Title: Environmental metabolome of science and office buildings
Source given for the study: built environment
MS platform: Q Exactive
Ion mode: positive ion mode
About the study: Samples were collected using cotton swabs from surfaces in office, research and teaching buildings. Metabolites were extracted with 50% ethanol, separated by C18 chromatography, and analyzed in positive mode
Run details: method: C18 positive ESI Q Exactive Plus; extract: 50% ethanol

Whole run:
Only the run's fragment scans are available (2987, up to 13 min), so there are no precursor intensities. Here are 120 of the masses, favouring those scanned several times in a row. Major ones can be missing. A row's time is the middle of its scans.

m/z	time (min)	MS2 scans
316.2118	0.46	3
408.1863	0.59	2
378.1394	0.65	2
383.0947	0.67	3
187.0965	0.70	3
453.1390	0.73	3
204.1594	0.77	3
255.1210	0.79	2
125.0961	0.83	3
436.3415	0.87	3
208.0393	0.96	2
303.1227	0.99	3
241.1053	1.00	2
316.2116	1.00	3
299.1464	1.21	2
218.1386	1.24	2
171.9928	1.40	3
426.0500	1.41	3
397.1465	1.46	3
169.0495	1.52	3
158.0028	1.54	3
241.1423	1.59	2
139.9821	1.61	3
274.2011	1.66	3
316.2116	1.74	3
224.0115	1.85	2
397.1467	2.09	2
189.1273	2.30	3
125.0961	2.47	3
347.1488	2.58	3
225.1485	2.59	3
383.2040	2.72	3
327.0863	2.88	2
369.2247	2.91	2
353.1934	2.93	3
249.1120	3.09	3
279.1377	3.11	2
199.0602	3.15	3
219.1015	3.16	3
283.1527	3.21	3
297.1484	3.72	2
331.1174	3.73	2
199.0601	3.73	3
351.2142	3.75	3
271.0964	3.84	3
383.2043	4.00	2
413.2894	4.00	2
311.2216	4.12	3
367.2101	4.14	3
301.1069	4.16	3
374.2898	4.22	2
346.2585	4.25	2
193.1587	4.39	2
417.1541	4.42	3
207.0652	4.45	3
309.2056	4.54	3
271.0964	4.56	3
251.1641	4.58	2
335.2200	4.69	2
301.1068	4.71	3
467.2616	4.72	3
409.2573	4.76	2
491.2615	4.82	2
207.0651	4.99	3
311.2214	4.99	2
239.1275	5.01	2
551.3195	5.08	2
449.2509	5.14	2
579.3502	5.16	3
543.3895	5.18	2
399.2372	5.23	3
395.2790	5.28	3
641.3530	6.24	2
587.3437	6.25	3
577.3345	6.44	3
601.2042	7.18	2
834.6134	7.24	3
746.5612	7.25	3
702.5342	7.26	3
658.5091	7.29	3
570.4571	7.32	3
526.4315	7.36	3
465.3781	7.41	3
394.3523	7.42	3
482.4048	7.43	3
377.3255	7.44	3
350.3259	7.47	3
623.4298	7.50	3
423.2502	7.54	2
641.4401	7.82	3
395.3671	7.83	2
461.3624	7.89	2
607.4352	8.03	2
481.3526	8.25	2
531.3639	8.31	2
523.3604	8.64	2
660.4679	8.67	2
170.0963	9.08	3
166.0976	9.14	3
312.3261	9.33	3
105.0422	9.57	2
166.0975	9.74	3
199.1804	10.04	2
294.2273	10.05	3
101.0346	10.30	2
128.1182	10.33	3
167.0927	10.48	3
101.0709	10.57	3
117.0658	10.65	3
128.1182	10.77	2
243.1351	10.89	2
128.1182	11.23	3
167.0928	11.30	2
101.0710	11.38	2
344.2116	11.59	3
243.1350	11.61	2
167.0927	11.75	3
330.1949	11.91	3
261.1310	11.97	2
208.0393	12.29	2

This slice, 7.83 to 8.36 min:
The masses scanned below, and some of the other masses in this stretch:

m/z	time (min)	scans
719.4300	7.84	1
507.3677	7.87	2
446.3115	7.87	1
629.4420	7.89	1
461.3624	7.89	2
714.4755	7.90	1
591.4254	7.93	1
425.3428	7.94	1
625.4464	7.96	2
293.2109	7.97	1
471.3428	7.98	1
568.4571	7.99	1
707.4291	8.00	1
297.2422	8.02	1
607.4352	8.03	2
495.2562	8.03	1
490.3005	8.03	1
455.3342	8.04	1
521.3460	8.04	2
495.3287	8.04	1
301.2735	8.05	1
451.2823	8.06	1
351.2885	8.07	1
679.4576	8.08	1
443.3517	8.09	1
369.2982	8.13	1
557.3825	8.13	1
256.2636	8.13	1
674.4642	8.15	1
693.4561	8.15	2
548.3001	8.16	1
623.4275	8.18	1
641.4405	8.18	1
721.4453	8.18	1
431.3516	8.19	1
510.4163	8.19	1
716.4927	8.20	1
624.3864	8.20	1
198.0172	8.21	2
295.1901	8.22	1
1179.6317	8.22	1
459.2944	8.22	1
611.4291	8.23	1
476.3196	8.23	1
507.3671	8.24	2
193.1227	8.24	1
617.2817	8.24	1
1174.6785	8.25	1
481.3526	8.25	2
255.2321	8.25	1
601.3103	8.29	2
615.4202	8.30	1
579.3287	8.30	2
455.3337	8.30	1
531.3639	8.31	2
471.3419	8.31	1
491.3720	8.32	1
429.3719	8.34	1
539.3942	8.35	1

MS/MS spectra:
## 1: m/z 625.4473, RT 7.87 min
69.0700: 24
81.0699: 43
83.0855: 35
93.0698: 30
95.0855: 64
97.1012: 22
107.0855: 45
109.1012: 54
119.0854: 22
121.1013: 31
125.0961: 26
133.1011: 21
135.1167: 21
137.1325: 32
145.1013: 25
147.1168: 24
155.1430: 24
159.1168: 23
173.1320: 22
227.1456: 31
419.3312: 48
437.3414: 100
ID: Ion formula C39H61O6+; adduct and structure open.
Fragment ions: 437.3414 C30H45O2+; 419.3312 C30H43O+; 173.1320 C13H17+; 159.1168 C12H15+; 155.1430 C10H19O+; 147.1168 C11H15+; 145.1013 C11H13+; 137.1325 C10H17+; 135.1167 C10H15+; 133.1011 C10H13+; 119.0854 C9H11+; 109.1012 C8H13+; 107.0855 C8H11+; 97.1012 C7H13+; 95.0855 C7H11+; 93.0698 C7H9+; 83.0855 C6H11+; 81.0699 C6H9+; 69.0700 C5H9+

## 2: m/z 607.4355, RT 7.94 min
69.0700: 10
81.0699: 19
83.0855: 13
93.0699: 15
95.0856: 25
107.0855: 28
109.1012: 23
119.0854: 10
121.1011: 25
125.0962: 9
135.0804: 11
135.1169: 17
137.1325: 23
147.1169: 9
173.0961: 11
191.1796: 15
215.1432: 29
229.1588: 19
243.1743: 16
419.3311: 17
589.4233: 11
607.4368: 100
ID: Ion formula probably C39H59O5+. This ion alone may not settle the call.
Fragment ions: 607.4368 C39H59O5+ (precursor); 589.4233 C39H57O4+ (H2O lost); 419.3311 C30H43O+; 243.1743 C17H23O+; 229.1588 C16H21O+; 215.1432 C15H19O+; 191.1796 C14H23+; 173.0961 C12H13O+; 147.1169 C11H15+; 137.1325 C10H17+; 135.1169 C10H15+; 135.0804 C9H11O+; 119.0854 C9H11+; 109.1012 C8H13+; 107.0855 C8H11+; 95.0856 C7H11+; 93.0699 C7H9+; 83.0855 C6H11+; 81.0699 C6H9+; 69.0700 C5H9+

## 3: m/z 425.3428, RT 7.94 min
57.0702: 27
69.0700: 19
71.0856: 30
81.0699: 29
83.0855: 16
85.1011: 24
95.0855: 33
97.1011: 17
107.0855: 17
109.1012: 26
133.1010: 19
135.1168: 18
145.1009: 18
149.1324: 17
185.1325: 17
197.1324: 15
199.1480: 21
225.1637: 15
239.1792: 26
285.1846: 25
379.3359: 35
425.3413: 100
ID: Ion formula C29H45O2+; adduct and structure open.
Fragment ions: 425.3413 C29H45O2+ (precursor); 379.3359 C28H43+ (CH2O2 lost); 285.1846 C19H25O2+; 239.1792 C18H23+; 225.1637 C17H21+; 199.1480 C15H19+; 197.1324 C15H17+; 185.1325 C14H17+; 149.1324 C11H17+; 145.1009 C11H13+; 135.1168 C10H15+; 133.1010 C10H13+; 109.1012 C8H13+; 107.0855 C8H11+; 97.1011 C7H13+; 95.0855 C7H11+; 85.1011 C6H13+; 83.0855 C6H11+; 81.0699 C6H9+; 71.0856 C5H11+; 69.0700 C5H9+; 57.0702 C4H9+

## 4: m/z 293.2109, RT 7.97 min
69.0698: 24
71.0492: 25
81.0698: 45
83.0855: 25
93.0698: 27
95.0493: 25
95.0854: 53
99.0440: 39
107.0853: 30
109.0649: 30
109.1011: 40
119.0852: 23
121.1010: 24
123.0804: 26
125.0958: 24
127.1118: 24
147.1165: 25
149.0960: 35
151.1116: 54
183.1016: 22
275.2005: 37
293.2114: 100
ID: Ion formula C18H29O3+; adduct and structure open.
Fragment ions: 293.2114 C18H29O3+ (precursor); 275.2005 C18H27O2+ (H2O lost); 183.1016 C10H15O3+; 151.1116 C10H15O+; 149.0960 C10H13O+; 147.1165 C11H15+; 127.1118 C8H15O+; 123.0804 C8H11O+; 119.0852 C9H11+; 109.1011 C8H13+; 109.0649 C7H9O+; 107.0853 C8H11+; 99.0440 C5H7O2+; 95.0854 C7H11+; 95.0493 C6H7O+; 93.0698 C7H9+; 83.0855 C6H11+; 81.0698 C6H9+; 71.0492 C4H7O+; 69.0698 C5H9+

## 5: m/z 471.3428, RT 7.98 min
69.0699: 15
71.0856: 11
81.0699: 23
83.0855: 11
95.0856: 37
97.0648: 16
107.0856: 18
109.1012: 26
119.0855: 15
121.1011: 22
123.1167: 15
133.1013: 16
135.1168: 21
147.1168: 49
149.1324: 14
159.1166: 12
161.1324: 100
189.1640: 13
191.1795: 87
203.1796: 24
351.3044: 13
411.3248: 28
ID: Formula only (level 4): ion C25H47N2O6+; adduct uncertain.
Fragment ions: 203.1796 C15H23+; 191.1795 C14H23+; 189.1640 C14H21+; 161.1324 C12H17+; 159.1166 C12H15+; 149.1324 C11H17+; 147.1168 C11H15+; 135.1168 C10H15+; 133.1013 C10H13+; 123.1167 C9H15+; 119.0855 C9H11+; 109.1012 C8H13+; 107.0856 C8H11+; 97.0648 C6H9O+; 95.0856 C7H11+; 83.0855 C6H11+; 81.0699 C6H9+; 71.0856 C5H11+; 69.0699 C5H9+

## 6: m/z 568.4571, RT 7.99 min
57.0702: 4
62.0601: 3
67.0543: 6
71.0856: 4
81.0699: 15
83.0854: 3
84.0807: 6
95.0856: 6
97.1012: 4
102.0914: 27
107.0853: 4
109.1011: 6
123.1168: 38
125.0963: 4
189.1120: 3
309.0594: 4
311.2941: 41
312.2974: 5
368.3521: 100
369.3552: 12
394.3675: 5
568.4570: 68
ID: Likely formula C33H61NO6 ([M+H]+, ion C33H62NO6+). Class: Fatty Acyls.
Possible structures for C33H61NO6 [M+H]+ (probability): 22% CCCCCCCCCCCCCCCCCC(=O)OCCN1C(C)(C)CC(OC(=O)CCC(=O)O)CC1(C)C (in silico); 78% other
Fragment ions: 568.4570 C33H62NO6+ (precursor); 394.3675 C25H48NO2+; 368.3521 C23H46NO2+; 311.2941 C20H39O2+; 123.1168 C9H15+; 109.1011 C8H13+; 102.0914 C5H12NO+; 95.0856 C7H11+; 84.0807 C5H10N+; 81.0699 C6H9+; 67.0543 C5H7+

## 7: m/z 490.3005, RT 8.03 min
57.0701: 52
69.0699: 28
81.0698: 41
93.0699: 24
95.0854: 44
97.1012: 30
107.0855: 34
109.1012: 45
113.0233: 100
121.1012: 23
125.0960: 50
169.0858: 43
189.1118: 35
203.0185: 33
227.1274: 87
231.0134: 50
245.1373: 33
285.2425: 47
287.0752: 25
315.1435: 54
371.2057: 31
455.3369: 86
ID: By mass alone: 113.0233 C5H5O3+, 109.1012 C8H13+, 107.0855 C8H11+, 97.1012 C7H13+, 95.0854 C7H11+, 93.0699 C7H9+, 81.0698 C6H9+, 69.0699 C5H9+, 57.0701 C4H9+. Formula: undetermined. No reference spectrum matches.

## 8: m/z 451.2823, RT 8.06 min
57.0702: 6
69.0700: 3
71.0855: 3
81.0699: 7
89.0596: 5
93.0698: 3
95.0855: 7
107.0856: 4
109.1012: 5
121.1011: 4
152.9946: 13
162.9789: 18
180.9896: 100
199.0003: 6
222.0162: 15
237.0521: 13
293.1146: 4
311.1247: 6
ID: Ion formula probably C22H44O7P+.
Fragment ions: 311.1247 C12H24O7P+; 237.0521 C8H14O6P+; 199.0003 C4H8O7P+; 180.9896 C4H6O6P+; 162.9789 C4H4O5P+; 152.9946 C3H6O5P+; 109.1012 C8H13+; 107.0856 C8H11+; 95.0855 C7H11+; 89.0596 C4H9O2+; 81.0699 C6H9+; 57.0702 C4H9+

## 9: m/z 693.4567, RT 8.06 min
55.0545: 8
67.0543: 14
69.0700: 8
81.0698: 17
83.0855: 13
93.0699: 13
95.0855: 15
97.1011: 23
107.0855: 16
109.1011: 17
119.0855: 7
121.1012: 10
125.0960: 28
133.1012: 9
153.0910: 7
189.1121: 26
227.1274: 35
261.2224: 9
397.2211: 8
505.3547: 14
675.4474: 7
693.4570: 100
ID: C39H65O10+ fits the precursor's mass; [M+H]+ of C39H64O10. Structure not assigned.
Fragment ions: 693.4570 C39H65O10+ (precursor); 675.4474 C39H63O9+ (H2O lost); 397.2211 C21H33O7+; 227.1274 C12H19O4+; 189.1121 C9H17O4+; 153.0910 C9H13O2+; 133.1012 C10H13+; 119.0855 C9H11+; 109.1011 C8H13+; 107.0855 C8H11+; 97.1011 C7H13+; 95.0855 C7H11+; 93.0699 C7H9+; 83.0855 C6H11+; 81.0698 C6H9+; 69.0700 C5H9+; 67.0543 C5H7+; 55.0545 C4H7+

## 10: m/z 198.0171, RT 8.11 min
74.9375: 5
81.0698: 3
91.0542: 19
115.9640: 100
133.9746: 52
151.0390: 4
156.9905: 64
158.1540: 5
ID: Formula: undetermined. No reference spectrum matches.

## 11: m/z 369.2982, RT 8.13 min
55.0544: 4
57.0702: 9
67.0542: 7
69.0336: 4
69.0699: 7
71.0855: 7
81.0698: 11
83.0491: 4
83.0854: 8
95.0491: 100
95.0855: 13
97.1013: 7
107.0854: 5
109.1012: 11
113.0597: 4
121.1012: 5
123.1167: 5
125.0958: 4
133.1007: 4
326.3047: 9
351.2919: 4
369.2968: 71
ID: By mass alone: 123.1167 C9H15+, 109.1012 C8H13+, 97.1013 C7H13+, 95.0855 C7H11+, 95.0491 C6H7O+, 83.0854 C6H11+, 81.0698 C6H9+, 71.0855 C5H11+, 69.0699 C5H9+, 67.0542 C5H7+, 57.0702 C4H9+. Formula: undetermined. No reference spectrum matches.

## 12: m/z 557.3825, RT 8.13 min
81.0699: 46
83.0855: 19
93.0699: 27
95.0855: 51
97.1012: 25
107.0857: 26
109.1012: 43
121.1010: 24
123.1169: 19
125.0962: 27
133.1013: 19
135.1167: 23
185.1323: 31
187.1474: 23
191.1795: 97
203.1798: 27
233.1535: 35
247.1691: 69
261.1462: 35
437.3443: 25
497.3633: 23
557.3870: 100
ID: Ranked ion formulas (unconfirmed): C34H53O6+ 0.59. Assuming C34H53O6+: assigned ions: 497.3633 C32H49O4+, 247.1691 C16H23O2+, 233.1535 C15H21O2+, 203.1798 C15H23+, 191.1795 C14H23+, 187.1474 C14H19+, 185.1323 C14H17+, 135.1167 C10H15+, 133.1013 C10H13+, 123.1169 C9H15+, 109.1012 C8H13+, 107.0857 C8H11+, 97.1012 C7H13+, 95.0855 C7H11+, 93.0699 C7H9+, 83.0855 C6H11+, 81.0699 C6H9+. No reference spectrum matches. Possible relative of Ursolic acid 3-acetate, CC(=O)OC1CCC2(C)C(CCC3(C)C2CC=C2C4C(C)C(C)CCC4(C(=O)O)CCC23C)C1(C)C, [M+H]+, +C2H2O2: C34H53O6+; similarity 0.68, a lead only.

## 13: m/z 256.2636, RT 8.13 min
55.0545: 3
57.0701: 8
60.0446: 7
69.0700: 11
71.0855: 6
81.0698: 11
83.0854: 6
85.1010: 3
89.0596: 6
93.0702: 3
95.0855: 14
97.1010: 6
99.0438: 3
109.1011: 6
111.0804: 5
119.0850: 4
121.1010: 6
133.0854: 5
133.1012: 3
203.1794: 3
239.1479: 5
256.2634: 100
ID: Likely formula C16H33NO ([M+H]+, ion C16H34NO+).
Fragment ions: 256.2634 C16H34NO+ (precursor); 111.0804 C7H11O+; 109.1011 C8H13+; 97.1010 C7H13+; 95.0855 C7H11+; 93.0702 C7H9+; 85.1010 C6H13+; 83.0854 C6H11+; 81.0698 C6H9+; 71.0855 C5H11+; 69.0700 C5H9+; 60.0446 C2H6NO+; 57.0701 C4H9+; 55.0545 C4H7+

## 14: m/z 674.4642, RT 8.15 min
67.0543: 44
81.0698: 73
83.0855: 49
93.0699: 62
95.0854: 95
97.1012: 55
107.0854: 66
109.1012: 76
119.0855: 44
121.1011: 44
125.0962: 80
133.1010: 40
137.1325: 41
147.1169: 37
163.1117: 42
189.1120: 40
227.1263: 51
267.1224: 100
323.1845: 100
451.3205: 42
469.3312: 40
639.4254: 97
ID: Ion formula probably C39H64NO8+.
Fragment ions: 639.4254 C39H59O7+ (H2O + NH3 lost); 469.3312 C30H45O4+; 451.3205 C30H43O3+; 323.1845 C18H27O5+; 267.1224 C14H19O5+; 189.1120 C9H17O4+; 163.1117 C11H15O+; 147.1169 C11H15+; 137.1325 C10H17+; 133.1010 C10H13+; 119.0855 C9H11+; 109.1012 C8H13+; 107.0854 C8H11+; 97.1012 C7H13+; 95.0854 C7H11+; 93.0699 C7H9+; 83.0855 C6H11+; 81.0698 C6H9+; 67.0543 C5H7+

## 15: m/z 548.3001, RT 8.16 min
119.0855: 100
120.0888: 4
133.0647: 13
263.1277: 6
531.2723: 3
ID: Ranked ion formulas (unconfirmed): C33H42NO6+ 0.81. Assuming C33H42NO6+: assigned product ions: 263.1277 C15H19O4+, 133.0647 C9H9O+, 119.0855 C9H11+. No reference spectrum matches.

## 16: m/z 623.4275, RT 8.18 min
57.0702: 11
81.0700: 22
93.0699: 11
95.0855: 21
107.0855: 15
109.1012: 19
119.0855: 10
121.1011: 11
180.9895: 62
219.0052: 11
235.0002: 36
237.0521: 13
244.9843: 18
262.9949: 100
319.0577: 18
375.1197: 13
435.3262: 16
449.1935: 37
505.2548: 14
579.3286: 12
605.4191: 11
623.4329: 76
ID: By mass alone: 119.0855 C9H11+, 109.1012 C8H13+, 107.0855 C8H11+, 95.0855 C7H11+, 93.0699 C7H9+, 81.0700 C6H9+, 57.0702 C4H9+. Formula: undetermined. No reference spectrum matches.

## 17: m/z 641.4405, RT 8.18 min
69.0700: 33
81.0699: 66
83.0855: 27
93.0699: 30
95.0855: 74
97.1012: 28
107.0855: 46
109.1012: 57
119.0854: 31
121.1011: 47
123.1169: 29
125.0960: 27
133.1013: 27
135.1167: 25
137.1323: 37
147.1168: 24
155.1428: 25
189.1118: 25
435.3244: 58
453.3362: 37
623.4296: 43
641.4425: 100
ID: Ion formula probably C39H61O7+.
Fragment ions: 641.4425 C39H61O7+ (precursor); 623.4296 C39H59O6+ (H2O lost); 453.3362 C30H45O3+; 435.3244 C30H43O2+; 189.1118 C9H17O4+; 155.1428 C10H19O+; 147.1168 C11H15+; 137.1323 C10H17+; 135.1167 C10H15+; 133.1013 C10H13+; 123.1169 C9H15+; 119.0854 C9H11+; 109.1012 C8H13+; 107.0855 C8H11+; 97.1012 C7H13+; 95.0855 C7H11+; 93.0699 C7H9+; 83.0855 C6H11+; 81.0699 C6H9+; 69.0700 C5H9+

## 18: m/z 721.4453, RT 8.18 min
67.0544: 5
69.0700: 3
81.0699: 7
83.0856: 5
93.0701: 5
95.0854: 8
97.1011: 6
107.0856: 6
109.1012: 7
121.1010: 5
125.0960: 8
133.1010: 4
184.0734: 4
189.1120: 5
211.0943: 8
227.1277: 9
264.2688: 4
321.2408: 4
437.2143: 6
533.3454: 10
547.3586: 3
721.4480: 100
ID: By mass alone: 133.1010 C10H13+, 109.1012 C8H13+, 107.0856 C8H11+, 97.1011 C7H13+, 95.0854 C7H11+, 93.0701 C7H9+, 83.0856 C6H11+, 81.0699 C6H9+, 69.0700 C5H9+, 67.0544 C5H7+. Formula: undetermined. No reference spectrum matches.

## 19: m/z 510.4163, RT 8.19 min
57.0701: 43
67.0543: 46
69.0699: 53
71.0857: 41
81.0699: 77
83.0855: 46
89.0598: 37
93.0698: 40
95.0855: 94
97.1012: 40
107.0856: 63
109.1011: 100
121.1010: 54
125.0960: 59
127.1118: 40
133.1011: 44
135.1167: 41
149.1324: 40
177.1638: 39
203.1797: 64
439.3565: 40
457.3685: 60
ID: Ranked ion formulas (unconfirmed): C30H56NO5+ 0.58. Assuming C30H56NO5+: assigned ions: 457.3685 C30H49O3+, 439.3565 C30H47O2+, 203.1797 C15H23+, 177.1638 C13H21+, 149.1324 C11H17+, 135.1167 C10H15+, 133.1011 C10H13+, 127.1118 C8H15O+, 109.1011 C8H13+, 107.0856 C8H11+, 97.1012 C7H13+, 95.0855 C7H11+, 93.0698 C7H9+, 83.0855 C6H11+, 81.0699 C6H9+, 71.0857 C5H11+, 69.0699 C5H9+, 67.0543 C5H7+, 57.0701 C4H9+. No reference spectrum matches.

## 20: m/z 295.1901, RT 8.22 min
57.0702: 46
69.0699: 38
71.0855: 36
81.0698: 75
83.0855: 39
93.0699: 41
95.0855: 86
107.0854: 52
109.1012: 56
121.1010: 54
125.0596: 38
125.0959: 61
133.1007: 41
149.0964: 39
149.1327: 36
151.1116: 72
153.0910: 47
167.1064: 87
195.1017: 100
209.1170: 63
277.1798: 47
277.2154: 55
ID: Ion formula C17H27O4+; adduct and structure open.
Fragment ions: 277.1798 C17H25O3+ (H2O lost); 209.1170 C12H17O3+ (C5H10O lost); 195.1017 C11H15O3+; 167.1064 C10H15O2+; 153.0910 C9H13O2+; 151.1116 C10H15O+; 149.1327 C11H17+; 149.0964 C10H13O+; 133.1007 C10H13+; 125.0596 C7H9O2+; 109.1012 C8H13+; 107.0854 C8H11+; 95.0855 C7H11+; 93.0699 C7H9+; 83.0855 C6H11+; 81.0698 C6H9+; 71.0855 C5H11+; 69.0699 C5H9+; 57.0702 C4H9+

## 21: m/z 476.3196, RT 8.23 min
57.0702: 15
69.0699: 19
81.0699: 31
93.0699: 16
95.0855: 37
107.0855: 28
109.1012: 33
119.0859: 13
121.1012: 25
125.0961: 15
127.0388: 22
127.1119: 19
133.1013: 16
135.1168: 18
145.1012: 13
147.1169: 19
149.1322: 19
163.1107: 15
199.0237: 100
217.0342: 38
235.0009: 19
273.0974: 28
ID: By mass alone: 149.1322 C11H17+, 147.1169 C11H15+, 145.1012 C11H13+, 135.1168 C10H15+, 133.1013 C10H13+, 127.1119 C8H15O+, 127.0388 C6H7O3+, 119.0859 C9H11+, 109.1012 C8H13+, 107.0855 C8H11+, 95.0855 C7H11+, 93.0699 C7H9+, 81.0699 C6H9+, 69.0699 C5H9+, 57.0702 C4H9+. Formula: undetermined. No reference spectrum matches.

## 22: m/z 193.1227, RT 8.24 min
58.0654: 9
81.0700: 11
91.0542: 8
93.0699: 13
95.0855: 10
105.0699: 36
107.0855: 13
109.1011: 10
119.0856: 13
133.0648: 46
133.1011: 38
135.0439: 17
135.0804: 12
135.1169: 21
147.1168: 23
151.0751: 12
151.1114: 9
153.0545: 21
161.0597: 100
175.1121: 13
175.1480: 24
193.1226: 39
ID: Ion formula C12H17O2+; adduct and structure open.
Fragment ions: 193.1226 C12H17O2+ (precursor); 175.1121 C12H15O+ (H2O lost); 151.1114 C10H15O+ (C2H2O lost); 151.0751 C9H11O2+ (C3H6 lost); 147.1168 C11H15+ (CH2O2 lost); 135.1169 C10H15+ (C2H2O2 lost); 135.0804 C9H11O+ (C3H6O lost); 135.0439 C8H7O2+ (C4H10 lost); 133.1011 C10H13+ (C2H4O2 lost); 133.0648 C9H9O+ (C3H8O lost); 119.0856 C9H11+ (C3H6O2 lost); 109.1011 C8H13+ (C4H4O2 lost); 107.0855 C8H11+ (C4H6O2 lost); 105.0699 C8H9+ (C4H8O2 lost); 95.0855 C7H11+ (C5H6O2 lost); 93.0699 C7H9+; 91.0542 C7H7+; 81.0700 C6H9+

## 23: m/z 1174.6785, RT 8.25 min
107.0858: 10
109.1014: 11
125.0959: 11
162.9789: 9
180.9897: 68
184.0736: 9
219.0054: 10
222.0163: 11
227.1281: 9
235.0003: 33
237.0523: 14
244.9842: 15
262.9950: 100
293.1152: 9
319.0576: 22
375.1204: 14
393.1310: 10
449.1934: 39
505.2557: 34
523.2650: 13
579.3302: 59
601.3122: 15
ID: Likely formula C28H51O10P ([2M+NH4]+, ion C56H106NO20P2+). This ion alone may not settle the call.
Fragment ions: 505.2557 C24H42O9P+; 449.1934 C20H34O9P+; 393.1310 C16H26O9P+; 375.1204 C16H24O8P+; 319.0576 C12H16O8P+; 293.1152 C12H22O6P+; 262.9950 C8H8O8P+; 244.9842 C8H6O7P+; 237.0523 C8H14O6P+; 235.0003 C7H8O7P+; 227.1281 C12H19O4+; 222.0163 C6H9NO6P+; 219.0054 C7H8O6P+; 184.0736 C5H15NO4P+; 180.9897 C4H6O6P+; 162.9789 C4H4O5P+; 109.1014 C8H13+; 107.0858 C8H11+

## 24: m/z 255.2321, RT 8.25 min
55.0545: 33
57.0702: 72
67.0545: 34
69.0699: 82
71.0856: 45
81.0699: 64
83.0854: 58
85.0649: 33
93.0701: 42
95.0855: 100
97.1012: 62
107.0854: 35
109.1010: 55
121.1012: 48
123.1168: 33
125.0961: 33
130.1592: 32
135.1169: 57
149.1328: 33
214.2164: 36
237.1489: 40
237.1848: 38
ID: Ion formula C16H31O2+; adduct and structure open. Class: Fatty Acyls.
Fragment ions: 135.1169 C10H15+; 123.1168 C9H15+; 109.1010 C8H13+; 107.0854 C8H11+; 97.1012 C7H13+; 95.0855 C7H11+; 93.0701 C7H9+; 85.0649 C5H9O+; 83.0854 C6H11+; 81.0699 C6H9+; 71.0856 C5H11+; 69.0699 C5H9+; 67.0545 C5H7+; 57.0702 C4H9+; 55.0545 C4H7+

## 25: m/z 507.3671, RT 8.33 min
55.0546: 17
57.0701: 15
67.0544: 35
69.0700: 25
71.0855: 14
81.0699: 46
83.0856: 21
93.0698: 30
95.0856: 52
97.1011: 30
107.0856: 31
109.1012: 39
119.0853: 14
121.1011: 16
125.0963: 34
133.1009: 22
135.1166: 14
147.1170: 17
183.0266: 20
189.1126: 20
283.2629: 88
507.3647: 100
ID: Ion formula probably C30H51O6+.
Fragment ions: 507.3647 C30H51O6+ (precursor); 283.2629 C18H35O2+; 189.1126 C9H17O4+; 147.1170 C11H15+; 135.1166 C10H15+; 133.1009 C10H13+; 119.0853 C9H11+; 109.1012 C8H13+; 107.0856 C8H11+; 97.1011 C7H13+; 95.0856 C7H11+; 93.0698 C7H9+; 83.0856 C6H11+; 81.0699 C6H9+; 71.0855 C5H11+; 69.0700 C5H9+; 67.0544 C5H7+; 57.0701 C4H9+; 55.0546 C4H7+

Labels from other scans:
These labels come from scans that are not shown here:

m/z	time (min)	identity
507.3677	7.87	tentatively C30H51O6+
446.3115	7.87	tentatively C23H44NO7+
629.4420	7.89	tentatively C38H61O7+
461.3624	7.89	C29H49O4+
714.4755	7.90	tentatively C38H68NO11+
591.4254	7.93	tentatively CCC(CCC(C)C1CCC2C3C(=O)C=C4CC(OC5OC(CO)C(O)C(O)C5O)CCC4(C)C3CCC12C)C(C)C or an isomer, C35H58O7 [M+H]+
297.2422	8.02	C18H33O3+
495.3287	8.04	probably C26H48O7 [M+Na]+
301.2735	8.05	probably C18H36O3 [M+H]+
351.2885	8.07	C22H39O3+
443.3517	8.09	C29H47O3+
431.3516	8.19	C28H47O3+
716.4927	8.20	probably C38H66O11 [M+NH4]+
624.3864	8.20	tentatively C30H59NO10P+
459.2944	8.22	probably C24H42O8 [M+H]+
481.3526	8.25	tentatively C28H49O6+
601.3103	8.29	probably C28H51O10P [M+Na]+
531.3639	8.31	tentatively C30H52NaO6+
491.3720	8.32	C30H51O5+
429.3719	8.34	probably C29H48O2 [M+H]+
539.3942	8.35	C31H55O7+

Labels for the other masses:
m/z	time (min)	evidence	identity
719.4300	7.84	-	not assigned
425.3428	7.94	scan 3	C29H45O2+
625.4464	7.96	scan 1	C39H61O6+
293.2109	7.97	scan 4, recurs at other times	C18H29O3+ (perhaps background, or a peak's tail)
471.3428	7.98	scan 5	C25H47N2O6+
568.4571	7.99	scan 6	probably C33H61NO6 [M+H]+
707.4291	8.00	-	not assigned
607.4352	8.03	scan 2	tentatively C39H59O5+
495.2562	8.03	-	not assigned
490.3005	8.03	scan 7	not assigned
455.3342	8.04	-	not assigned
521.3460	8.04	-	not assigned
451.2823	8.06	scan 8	tentatively C22H44O7P+
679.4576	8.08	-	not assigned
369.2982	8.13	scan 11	not assigned
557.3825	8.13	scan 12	not assigned
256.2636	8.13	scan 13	probably C16H33NO [M+H]+
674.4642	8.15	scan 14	tentatively C39H64NO8+
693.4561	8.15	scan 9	probably C39H64O10 [M+H]+
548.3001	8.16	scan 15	not assigned
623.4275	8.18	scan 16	not assigned
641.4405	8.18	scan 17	tentatively C39H61O7+
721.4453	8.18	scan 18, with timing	probably [M+Na]+ of the molecule that gives 716.4927 (C38H66O11)
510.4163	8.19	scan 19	not assigned
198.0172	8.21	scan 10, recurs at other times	not assigned (perhaps background, or a peak's tail)
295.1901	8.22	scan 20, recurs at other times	C17H27O4+ (perhaps background, or a peak's tail)
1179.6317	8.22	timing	probably [2M+Na]+ of the molecule that gives 601.3103 (C28H51O10P)
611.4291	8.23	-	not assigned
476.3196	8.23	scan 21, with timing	probably [M+NH4]+ of the molecule that gives 459.2944 (C24H42O8)
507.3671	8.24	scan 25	tentatively C30H51O6+
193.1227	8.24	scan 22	C12H17O2+
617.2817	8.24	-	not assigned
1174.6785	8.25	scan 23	probably C28H51O10P [2M+NH4]+
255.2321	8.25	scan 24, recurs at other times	C16H31O2+ (perhaps background, or a peak's tail)
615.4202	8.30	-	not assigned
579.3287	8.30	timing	probably [M+H]+ of the molecule that gives 601.3103 (C28H51O10P)
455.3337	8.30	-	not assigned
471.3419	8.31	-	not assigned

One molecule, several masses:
- At 8.20 min, 2 masses probably come from one molecule, C38H66O11: 716.4927 [M+NH4]+ and 721.4453 [M+Na]+.
- At 8.22 min, 2 masses probably come from one molecule, C24H42O8: 459.2944 [M+H]+ and 476.3196 [M+NH4]+.
- At 8.29 min, 3 masses probably come from one molecule, C28H51O10P: 601.3103 [M+Na]+, 579.3287 [M+H]+ and 1179.6317 [2M+Na]+.